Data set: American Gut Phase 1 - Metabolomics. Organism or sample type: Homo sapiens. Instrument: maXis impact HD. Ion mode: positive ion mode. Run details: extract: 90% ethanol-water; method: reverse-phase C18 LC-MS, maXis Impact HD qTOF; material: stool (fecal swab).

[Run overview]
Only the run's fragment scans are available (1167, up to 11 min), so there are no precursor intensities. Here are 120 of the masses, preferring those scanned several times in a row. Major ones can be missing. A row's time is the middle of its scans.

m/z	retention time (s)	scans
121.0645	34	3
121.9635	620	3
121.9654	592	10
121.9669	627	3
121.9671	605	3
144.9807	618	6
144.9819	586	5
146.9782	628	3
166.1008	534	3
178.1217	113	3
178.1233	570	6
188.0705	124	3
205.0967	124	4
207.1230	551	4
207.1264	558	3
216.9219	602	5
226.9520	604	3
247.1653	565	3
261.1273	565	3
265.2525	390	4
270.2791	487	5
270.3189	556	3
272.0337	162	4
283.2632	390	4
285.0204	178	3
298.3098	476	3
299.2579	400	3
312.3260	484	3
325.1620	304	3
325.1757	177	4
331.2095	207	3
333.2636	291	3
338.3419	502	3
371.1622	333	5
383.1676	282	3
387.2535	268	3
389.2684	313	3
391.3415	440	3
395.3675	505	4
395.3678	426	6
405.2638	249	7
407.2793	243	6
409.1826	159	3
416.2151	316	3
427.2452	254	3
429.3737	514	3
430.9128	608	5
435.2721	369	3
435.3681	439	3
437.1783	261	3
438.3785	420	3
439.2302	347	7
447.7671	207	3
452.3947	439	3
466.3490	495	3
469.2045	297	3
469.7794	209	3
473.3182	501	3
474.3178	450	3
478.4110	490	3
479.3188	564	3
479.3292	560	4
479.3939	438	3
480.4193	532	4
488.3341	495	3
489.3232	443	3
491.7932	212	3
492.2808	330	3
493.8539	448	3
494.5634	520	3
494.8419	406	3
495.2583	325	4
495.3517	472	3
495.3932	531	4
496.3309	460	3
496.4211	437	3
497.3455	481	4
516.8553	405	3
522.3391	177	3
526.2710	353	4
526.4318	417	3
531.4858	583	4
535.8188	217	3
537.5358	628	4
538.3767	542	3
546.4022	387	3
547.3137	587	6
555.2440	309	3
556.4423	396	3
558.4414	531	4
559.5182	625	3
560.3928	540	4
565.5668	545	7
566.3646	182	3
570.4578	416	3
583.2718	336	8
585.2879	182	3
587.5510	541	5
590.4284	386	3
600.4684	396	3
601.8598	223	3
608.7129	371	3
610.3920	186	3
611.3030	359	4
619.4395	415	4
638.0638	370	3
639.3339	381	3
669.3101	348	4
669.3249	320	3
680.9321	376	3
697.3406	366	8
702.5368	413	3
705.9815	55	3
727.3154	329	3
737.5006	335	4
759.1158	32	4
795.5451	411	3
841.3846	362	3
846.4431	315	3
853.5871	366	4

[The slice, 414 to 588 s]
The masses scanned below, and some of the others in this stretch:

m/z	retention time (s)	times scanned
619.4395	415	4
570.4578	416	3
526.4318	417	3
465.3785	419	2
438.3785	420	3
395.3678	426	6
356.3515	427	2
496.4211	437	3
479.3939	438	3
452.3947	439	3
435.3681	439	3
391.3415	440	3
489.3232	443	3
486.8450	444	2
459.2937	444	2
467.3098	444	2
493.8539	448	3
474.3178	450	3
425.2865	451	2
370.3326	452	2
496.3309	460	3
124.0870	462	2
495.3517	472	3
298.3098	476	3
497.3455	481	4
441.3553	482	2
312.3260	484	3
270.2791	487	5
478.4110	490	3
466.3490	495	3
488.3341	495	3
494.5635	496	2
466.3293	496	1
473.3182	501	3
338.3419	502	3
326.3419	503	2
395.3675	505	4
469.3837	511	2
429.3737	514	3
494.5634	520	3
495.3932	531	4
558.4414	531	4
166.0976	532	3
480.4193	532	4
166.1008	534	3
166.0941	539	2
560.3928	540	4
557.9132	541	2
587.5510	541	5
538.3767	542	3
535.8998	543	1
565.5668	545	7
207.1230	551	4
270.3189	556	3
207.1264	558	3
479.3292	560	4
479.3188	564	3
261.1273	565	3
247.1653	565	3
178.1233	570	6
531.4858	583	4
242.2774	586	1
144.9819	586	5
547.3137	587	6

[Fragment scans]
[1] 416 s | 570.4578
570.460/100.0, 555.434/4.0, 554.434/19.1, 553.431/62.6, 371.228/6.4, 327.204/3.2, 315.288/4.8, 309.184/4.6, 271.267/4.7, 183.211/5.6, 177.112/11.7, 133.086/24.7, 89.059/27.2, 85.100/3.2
Likely formula C29H60O9 ([M+NH4]+, ion C29H64NO9+). Likely class: Organooxygen compounds.
Candidates for C29H60O9 [M+NH4]+, with the chance of each: CCCCCCCCCCCCCOCCOCCOCCOCCOCCOCCOCCOCCO: 33% | CC(C)CCCCCCCCCCOCCOCCOCCOCCOCCOCCOCCOCCO: 7% | not listed: 60%
Peak assignments: 570.460: C29H64NO9+ (precursor) | 553.431: C29H61O9+ loss of NH3 | 371.228: C16H35O9+ | 183.211: C13H27+ | 177.112: C8H17O4+ | 133.086: C6H13O3+ | 89.059: C4H9O2+ | 85.100: C6H13+

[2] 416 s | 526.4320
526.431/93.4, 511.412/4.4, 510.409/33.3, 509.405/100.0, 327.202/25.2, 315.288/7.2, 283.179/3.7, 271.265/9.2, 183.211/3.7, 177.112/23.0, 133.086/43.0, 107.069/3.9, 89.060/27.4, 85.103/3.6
Likely formula C27H56O8 ([M+NH4]+, ion C27H60NO8+).
Candidates for C27H56O8 [M+NH4]+, with the chance of each: CCCCCCCCCCCCCOCCOCCOCCOCCOCCOCCOCCO: 23% | CC(C)CCCCCCCCCCOCCOCCOCCOCCOCCOCCOCCO: 16% | not listed: 61%
Peak assignments: 526.431: C27H60NO8+ (precursor) | 509.405: C27H57O8+ loss of NH3 | 327.202: C14H31O8+

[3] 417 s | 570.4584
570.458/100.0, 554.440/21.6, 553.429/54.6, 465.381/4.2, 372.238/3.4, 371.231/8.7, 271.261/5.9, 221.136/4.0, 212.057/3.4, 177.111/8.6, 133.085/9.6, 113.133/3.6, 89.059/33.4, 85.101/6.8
Likely formula C29H60O9 ([M+NH4]+, ion C29H64NO9+). Likely class: Organooxygen compounds.
Candidates for C29H60O9 [M+NH4]+, with the chance of each: CCCCCCCCCCCCCOCCOCCOCCOCCOCCOCCOCCOCCO: 33% | CC(C)CCCCCCCCCCOCCOCCOCCOCCOCCOCCOCCOCCO: 7% | not listed: 60%
Peak assignments: 570.458: C29H64NO9+ (precursor) | 553.429: C29H61O9+ loss of NH3 | 271.261: C17H35O2+ | 133.085: C6H13O3+ | 113.133: C8H17+ | 89.059: C4H9O2+ | 85.101: C6H13+

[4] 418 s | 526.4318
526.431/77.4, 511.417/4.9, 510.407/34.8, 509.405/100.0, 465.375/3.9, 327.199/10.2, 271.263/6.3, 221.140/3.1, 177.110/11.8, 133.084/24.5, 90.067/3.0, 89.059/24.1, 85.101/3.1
Likely formula C27H56O8 ([M+NH4]+, ion C27H60NO8+).
Candidates for C27H56O8 [M+NH4]+, with the chance of each: CCCCCCCCCCCCCOCCOCCOCCOCCOCCOCCOCCO: 23% | CC(C)CCCCCCCCCCOCCOCCOCCOCCOCCOCCOCCO: 16% | not listed: 61%
Peak assignments: 526.431: C27H60NO8+ (precursor) | 509.405: C27H57O8+ loss of NH3 | 327.199: C14H31O8+ | 271.263: C17H35O2+

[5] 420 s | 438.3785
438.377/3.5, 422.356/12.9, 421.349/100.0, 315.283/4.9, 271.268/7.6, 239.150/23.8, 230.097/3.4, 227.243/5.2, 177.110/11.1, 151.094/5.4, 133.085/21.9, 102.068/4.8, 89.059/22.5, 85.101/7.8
Likely formula C23H48O6 ([M+NH4]+, ion C23H52NO6+). Likely class: Organooxygen compounds.
Candidates for C23H48O6 [M+NH4]+, with the chance of each: 2-[2-[2-[2-(2-tridecoxyethoxy)ethoxy]ethoxy]ethoxy]ethanol, CCCCCCCCCCCCCOCCOCCOCCOCCOCCO: 37% | CCCCCCCCCCC(C)COCCOCCOCCOCCOCCO (in silico): 3% | not listed: 60%
Peak assignments: 438.377: C23H52NO6+ (precursor) | 421.349: C23H49O6+ loss of NH3 | 239.150: C10H23O6+ | 85.101: C6H13+

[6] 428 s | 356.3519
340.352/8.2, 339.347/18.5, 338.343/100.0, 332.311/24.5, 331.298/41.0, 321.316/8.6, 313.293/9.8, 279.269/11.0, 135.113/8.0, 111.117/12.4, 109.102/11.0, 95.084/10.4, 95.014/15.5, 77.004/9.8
Composition C22H46NO2+; not identified further.
Peak assignments: 338.343: C22H44NO+ loss of H2O | 321.316: C22H41O+ loss of H2O + NH3 | 279.269: C19H35O+ | 111.117: C8H15+ | 109.102: C8H13+

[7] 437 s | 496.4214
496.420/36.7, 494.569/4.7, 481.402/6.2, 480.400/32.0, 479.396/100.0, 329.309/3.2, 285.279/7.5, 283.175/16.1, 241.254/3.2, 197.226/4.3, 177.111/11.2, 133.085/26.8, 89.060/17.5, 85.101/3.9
[M+NH4]+ of C26H54O7; a weak lead is 3,6,9,12,15,18-Hexaoxadotriacontan-1-ol, CCCCCCCCCCCCCCOCCOCCOCCOCCOCCOCCO or something close to it. Likely class: Organooxygen compounds.
Peak assignments: 496.420: C26H58NO7+ (precursor) | 479.396: C26H55O7+ loss of NH3 | 283.175: C12H27O7+ | 197.226: C14H29+

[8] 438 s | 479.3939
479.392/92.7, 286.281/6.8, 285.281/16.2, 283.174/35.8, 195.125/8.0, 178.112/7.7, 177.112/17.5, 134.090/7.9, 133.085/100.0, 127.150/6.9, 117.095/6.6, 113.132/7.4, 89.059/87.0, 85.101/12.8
Appears at about the same time as scan 7, and the two masses fit one molecule, C26H54O7, as [M+NH4]+ there and [M+H]+ here. So this ion is probably C26H55O7+.
Candidates for C26H54O7 [M+H]+, with the chance of each: 3,6,9,12,15,18-Hexaoxadotriacontan-1-ol, CCCCCCCCCCCCCCOCCOCCOCCOCCOCCOCCO: 47% | not listed: 53%
Peak assignments: 479.392: C26H55O7+ (precursor) | 283.174: C12H27O7+ | 113.132: C8H17+ | 85.101: C6H13+

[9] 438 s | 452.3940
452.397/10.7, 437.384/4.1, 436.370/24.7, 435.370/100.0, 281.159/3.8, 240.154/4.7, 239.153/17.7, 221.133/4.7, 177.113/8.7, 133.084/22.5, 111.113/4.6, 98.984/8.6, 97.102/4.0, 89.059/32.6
Composition C24H54NO6+; not identified further. This ion alone may not settle the call.
Peak assignments: 452.397: C24H54NO6+ (precursor) | 435.370: C24H51O6+ loss of NH3 | 97.102: C7H13+

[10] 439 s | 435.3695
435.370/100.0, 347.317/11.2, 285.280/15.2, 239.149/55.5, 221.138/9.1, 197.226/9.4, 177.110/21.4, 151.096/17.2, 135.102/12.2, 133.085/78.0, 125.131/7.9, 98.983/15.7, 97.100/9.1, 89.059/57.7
Likely formula C24H50O6 ([M+H]+, ion C24H51O6+).
Candidates for C24H50O6 [M+H]+, with the chance of each: CCCCCCCCCCCCCCOCCOCCOCCOCCOCCO: 47% | not listed: 53%
Peak assignments: 435.370: C24H51O6+ (precursor) | 347.317: C20H43O4+ loss of C4H8O2 | 239.149: C10H23O6+ | 197.226: C14H29+ | 151.096: C6H15O4+ | 135.102: C6H15O3+

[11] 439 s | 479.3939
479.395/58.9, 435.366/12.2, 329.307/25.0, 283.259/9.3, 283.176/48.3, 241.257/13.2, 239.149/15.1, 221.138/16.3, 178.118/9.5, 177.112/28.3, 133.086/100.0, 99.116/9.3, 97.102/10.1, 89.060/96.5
Comes out with scan 7, and together they fit one molecule, C26H54O7, as [M+NH4]+ there and [M+H]+ here. So this ion is probably C26H55O7+.
Candidates for C26H54O7 [M+H]+, with the chance of each: 3,6,9,12,15,18-Hexaoxadotriacontan-1-ol, CCCCCCCCCCCCCCOCCOCCOCCOCCOCCOCCO: 47% | not listed: 53%
Peak assignments: 479.395: C26H55O7+ (precursor) | 435.366: C24H51O6+ loss of C2H4O | 283.176: C12H27O7+ | 239.149: C10H23O6+ | 97.102: C7H13+

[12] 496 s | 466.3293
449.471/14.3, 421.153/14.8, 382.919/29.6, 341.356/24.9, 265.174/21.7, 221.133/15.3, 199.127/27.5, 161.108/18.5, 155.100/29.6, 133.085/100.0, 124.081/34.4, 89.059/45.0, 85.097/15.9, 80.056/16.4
Ion formula probably C23H49NO6P+.

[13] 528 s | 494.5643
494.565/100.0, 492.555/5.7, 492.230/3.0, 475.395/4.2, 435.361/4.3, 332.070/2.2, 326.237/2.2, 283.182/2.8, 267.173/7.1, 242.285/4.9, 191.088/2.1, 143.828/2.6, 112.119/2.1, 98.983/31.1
Ion formula probably C34H72N+. This scan alone may not settle the call.

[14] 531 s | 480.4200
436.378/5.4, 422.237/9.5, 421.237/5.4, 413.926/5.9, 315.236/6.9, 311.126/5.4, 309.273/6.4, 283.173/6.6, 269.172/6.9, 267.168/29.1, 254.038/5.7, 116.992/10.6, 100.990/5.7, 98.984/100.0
Ion formula probably C26H59NO4P+. This scan alone may not settle the call.
Candidates for C26H55O4P [M+NH4]+, with the chance of each: didodecyl ethyl phosphate, CCCCCCCCCCCCOP(=O)(OCC)OCCCCCCCCCCCC: 20% | not listed: 80%
Peak assignments: 98.984: H4O4P+

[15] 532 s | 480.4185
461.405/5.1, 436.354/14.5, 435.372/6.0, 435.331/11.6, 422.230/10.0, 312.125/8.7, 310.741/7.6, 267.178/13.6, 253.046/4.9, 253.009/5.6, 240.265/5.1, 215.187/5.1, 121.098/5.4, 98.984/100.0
Likely formula C26H55O4P ([M+NH4]+, ion C26H59NO4P+). Likely class: Organic phosphoric acids and derivatives. This scan alone may not settle the call.
Candidates for C26H55O4P [M+NH4]+, with the chance of each: didodecyl ethyl phosphate, CCCCCCCCCCCCOP(=O)(OCC)OCCCCCCCCCCCC: 26% | not listed: 74%
Peak assignments: 436.354: C23H51NO4P+ loss of C3H8 | 98.984: H4O4P+

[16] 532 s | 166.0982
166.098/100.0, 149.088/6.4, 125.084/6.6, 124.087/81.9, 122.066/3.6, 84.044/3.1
Likely formula C8H11N3O ([M+H]+, ion C8H12N3O+).
Candidates for C8H11N3O [M+H]+, with the chance of each: N-(2,4-diaminophenyl)acetamide, CC(=O)Nc1ccc(N)cc1N: 6% | CC(=O)Nc1ccc(C)c(N)n1 (in silico): 5% | CC(=O)Nc1nc(N)ccc1C (in silico): 4% | CC(=O)Nc1cc(C)cc(N)n1 (in silico): 4% | not listed: 81%
Peak assignments: 166.098: C8H12N3O+ (precursor) | 124.087: C6H10N3+ loss of C2H2O

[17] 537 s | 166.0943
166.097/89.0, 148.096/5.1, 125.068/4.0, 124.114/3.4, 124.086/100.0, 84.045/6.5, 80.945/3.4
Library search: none. Formula: undetermined. Low-mass fragments fit 124.086 C6H10N3+.

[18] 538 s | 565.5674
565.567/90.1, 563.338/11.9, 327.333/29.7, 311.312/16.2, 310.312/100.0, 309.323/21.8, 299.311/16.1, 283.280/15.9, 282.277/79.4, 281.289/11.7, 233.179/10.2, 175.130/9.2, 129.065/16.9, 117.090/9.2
Likely formula C36H72N2O2 ([M+H]+, ion C36H73N2O2+). This scan alone may not settle the call.
Candidates for C36H72N2O2 [M+H]+, with the chance of each: N-[2-(hexadecanoylamino)ethyl]octadecanamide, CCCCCCCCCCCCCCCCCC(=O)NCCNC(=O)CCCCCCCCCCCCCCC: 15% | N-[4-(hexadecanoylamino)butyl]hexadecanamide, CCCCCCCCCCCCCCCC(=O)NCCCCNC(=O)CCCCCCCCCCCCCCC: 6% | not listed: 79%
Peak assignments: 565.567: C36H73N2O2+ (precursor) | 310.312: C20H40NO+ | 282.277: C18H36NO+ | 117.090: C6H13O2+

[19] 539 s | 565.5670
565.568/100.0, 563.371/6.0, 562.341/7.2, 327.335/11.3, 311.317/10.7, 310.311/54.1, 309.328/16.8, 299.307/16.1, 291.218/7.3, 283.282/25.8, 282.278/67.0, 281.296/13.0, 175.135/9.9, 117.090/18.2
Ion formula probably C36H73N2O2+.
Candidates for C36H72N2O2 [M+H]+, with the chance of each: N-[2-(hexadecanoylamino)ethyl]octadecanamide, CCCCCCCCCCCCCCCCCC(=O)NCCNC(=O)CCCCCCCCCCCCCCC: 31% | N-[4-(hexadecanoylamino)butyl]hexadecanamide, CCCCCCCCCCCCCCCC(=O)NCCCCNC(=O)CCCCCCCCCCCCCCC: 10% | not listed: 59%
Peak assignments: 565.568: C36H73N2O2+ (precursor) | 327.335: C20H43N2O+ | 310.311: C20H40NO+ | 309.328: C20H41N2+ | 299.307: C18H39N2O+ | 282.278: C18H36NO+ | 281.296: C18H37N2+ | 175.135: C12H17N+• | 117.090: C6H13O2+

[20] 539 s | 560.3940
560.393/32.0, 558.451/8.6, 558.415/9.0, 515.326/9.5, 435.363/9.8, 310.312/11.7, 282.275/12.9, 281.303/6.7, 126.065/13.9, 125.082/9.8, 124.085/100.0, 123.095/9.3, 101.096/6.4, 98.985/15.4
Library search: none. Formula: undetermined. Low-mass fragments fit 126.065 C5H8N3O+, 101.096 C6H13O+.

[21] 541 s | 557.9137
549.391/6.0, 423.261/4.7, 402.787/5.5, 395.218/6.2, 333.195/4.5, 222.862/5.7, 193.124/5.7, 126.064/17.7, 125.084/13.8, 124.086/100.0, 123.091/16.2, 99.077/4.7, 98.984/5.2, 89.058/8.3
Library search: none. Formula: undetermined. Low-mass fragments fit 124.086 C6H10N3+, 123.091 C7H11N2+.

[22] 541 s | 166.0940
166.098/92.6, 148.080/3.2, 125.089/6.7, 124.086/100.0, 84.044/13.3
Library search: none. Formula: undetermined. Low-mass fragments fit 124.086 C6H10N3+, 84.044 C4H6NO+.

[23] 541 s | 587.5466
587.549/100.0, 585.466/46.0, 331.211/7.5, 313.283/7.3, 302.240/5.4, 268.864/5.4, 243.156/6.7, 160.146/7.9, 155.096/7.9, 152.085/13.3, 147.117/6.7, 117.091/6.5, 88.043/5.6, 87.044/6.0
Comes out with scan 18, and the two masses fit one molecule, C36H72N2O2, as [M+H]+ there and [M+Na]+ here. That would make the ion C36H72N2NaO2+.

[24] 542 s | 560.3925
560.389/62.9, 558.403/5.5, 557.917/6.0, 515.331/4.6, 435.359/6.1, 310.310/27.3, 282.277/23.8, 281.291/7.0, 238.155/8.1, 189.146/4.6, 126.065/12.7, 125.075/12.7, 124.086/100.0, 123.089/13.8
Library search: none. Formula: undetermined. Low-mass fragments fit 126.065 C5H8N3O+, 124.086 C6H10N3+.

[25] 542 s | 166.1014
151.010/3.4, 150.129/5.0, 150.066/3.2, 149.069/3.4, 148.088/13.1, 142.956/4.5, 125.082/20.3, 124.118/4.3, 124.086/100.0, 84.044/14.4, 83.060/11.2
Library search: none. Formula: undetermined.

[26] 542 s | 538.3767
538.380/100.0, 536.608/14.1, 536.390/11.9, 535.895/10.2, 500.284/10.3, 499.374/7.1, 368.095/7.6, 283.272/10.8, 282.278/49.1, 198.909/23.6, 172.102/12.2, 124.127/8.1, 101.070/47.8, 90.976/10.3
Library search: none. Formula: undetermined. Low-mass fragments fit 101.070 C4H9N2O+.

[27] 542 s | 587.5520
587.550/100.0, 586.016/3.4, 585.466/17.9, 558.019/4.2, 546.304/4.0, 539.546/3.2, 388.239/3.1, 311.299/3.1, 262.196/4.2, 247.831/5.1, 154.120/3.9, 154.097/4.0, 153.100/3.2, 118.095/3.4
Comes out with scan 18, and the two masses fit one molecule, C36H72N2O2, as [M+H]+ there and [M+Na]+ here. That would make the ion C36H72N2NaO2+.

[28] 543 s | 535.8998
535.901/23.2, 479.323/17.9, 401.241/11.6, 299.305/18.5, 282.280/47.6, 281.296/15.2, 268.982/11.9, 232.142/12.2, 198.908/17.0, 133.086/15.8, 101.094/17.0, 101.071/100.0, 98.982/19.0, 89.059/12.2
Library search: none. Formula: undetermined. Low-mass fragments fit 101.071 C4H9N2O+, 89.059 C4H9O2+.

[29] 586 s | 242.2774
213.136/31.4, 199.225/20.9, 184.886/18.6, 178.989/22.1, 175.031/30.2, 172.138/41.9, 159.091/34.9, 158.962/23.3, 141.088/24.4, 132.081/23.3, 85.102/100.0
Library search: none. Formula: undetermined.

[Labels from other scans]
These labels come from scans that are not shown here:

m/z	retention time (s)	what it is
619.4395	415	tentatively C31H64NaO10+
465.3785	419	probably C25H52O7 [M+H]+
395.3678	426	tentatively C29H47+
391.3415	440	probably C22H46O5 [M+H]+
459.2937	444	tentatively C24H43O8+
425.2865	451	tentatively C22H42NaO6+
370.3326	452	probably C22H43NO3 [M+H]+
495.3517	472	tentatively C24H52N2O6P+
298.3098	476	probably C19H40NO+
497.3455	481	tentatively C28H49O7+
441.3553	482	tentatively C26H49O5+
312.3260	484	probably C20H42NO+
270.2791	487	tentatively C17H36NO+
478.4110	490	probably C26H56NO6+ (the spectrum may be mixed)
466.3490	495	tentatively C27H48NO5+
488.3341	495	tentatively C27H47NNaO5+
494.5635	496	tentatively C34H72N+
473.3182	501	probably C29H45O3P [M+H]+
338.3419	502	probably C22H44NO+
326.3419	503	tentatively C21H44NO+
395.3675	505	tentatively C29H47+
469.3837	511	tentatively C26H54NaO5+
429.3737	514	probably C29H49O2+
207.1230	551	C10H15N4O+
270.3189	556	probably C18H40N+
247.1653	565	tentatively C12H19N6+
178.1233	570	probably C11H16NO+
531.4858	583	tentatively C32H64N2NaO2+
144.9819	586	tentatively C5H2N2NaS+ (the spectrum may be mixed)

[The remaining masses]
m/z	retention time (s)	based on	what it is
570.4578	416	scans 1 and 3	probably C29H60O9 [M+NH4]+, in a PEG-type series, so probably a contaminant
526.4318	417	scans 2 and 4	probably C27H56O8 [M+NH4]+, in a PEG-type series, so probably a contaminant
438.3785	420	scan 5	probably C23H48O6 [M+NH4]+, in a PEG-type series, so probably a contaminant
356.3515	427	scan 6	C22H46NO2+
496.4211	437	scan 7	tentatively 3,6,9,12,15,18-Hexaoxadotriacontan-1-ol or an isomer, C26H54O7 [M+NH4]+, usually a lab contaminant
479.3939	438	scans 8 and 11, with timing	probably [M+H]+ of the molecule that gives 496.4211 (tentatively 3,6,9,12,15,18-Hexaoxadotriacontan-1-ol or an isomer), usually a lab contaminant
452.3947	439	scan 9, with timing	probably [M+NH4]+ of the molecule that gives 435.3681 (C24H50O6)
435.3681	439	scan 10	probably C24H50O6 [M+H]+
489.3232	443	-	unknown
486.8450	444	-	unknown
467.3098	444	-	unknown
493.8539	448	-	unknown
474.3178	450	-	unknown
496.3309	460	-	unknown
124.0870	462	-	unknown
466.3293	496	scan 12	tentatively C23H49NO6P+
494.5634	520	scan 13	tentatively C34H72N+
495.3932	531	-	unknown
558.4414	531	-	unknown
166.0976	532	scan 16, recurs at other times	probably C8H11N3O [M+H]+ (perhaps background, or a peak's tail)
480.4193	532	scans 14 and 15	probably C26H55O4P [M+NH4]+
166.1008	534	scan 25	unknown
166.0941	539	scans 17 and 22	unknown
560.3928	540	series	likely a PEG-type polymer or detergent, in a series 44.026 Da apart in neutral mass
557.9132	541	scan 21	unknown
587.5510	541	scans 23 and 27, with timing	probably [M+Na]+ of the molecule that gives 565.5668 (C36H72N2O2)
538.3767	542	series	likely a PEG-type polymer or detergent, in a series 44.026 Da apart in neutral mass
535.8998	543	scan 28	unknown
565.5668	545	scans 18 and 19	probably C36H72N2O2 [M+H]+
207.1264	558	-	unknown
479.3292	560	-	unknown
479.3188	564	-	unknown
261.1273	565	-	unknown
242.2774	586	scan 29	unknown
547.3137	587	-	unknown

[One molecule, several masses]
- At 437 s, 2 masses probably come from one molecule, tentatively 3,6,9,12,15,18-Hexaoxadotriacontan-1-ol or an isomer (C26H54O7), usually a lab contaminant: 496.4211 [M+NH4]+ and 479.3939 [M+H]+.
- At 439 s, 2 masses probably come from one molecule, C24H50O6: 435.3681 [M+H]+ and 452.3947 [M+NH4]+.
- At 545 s, 2 masses probably come from one molecule, C36H72N2O2: 565.5668 [M+H]+ and 587.5510 [M+Na]+.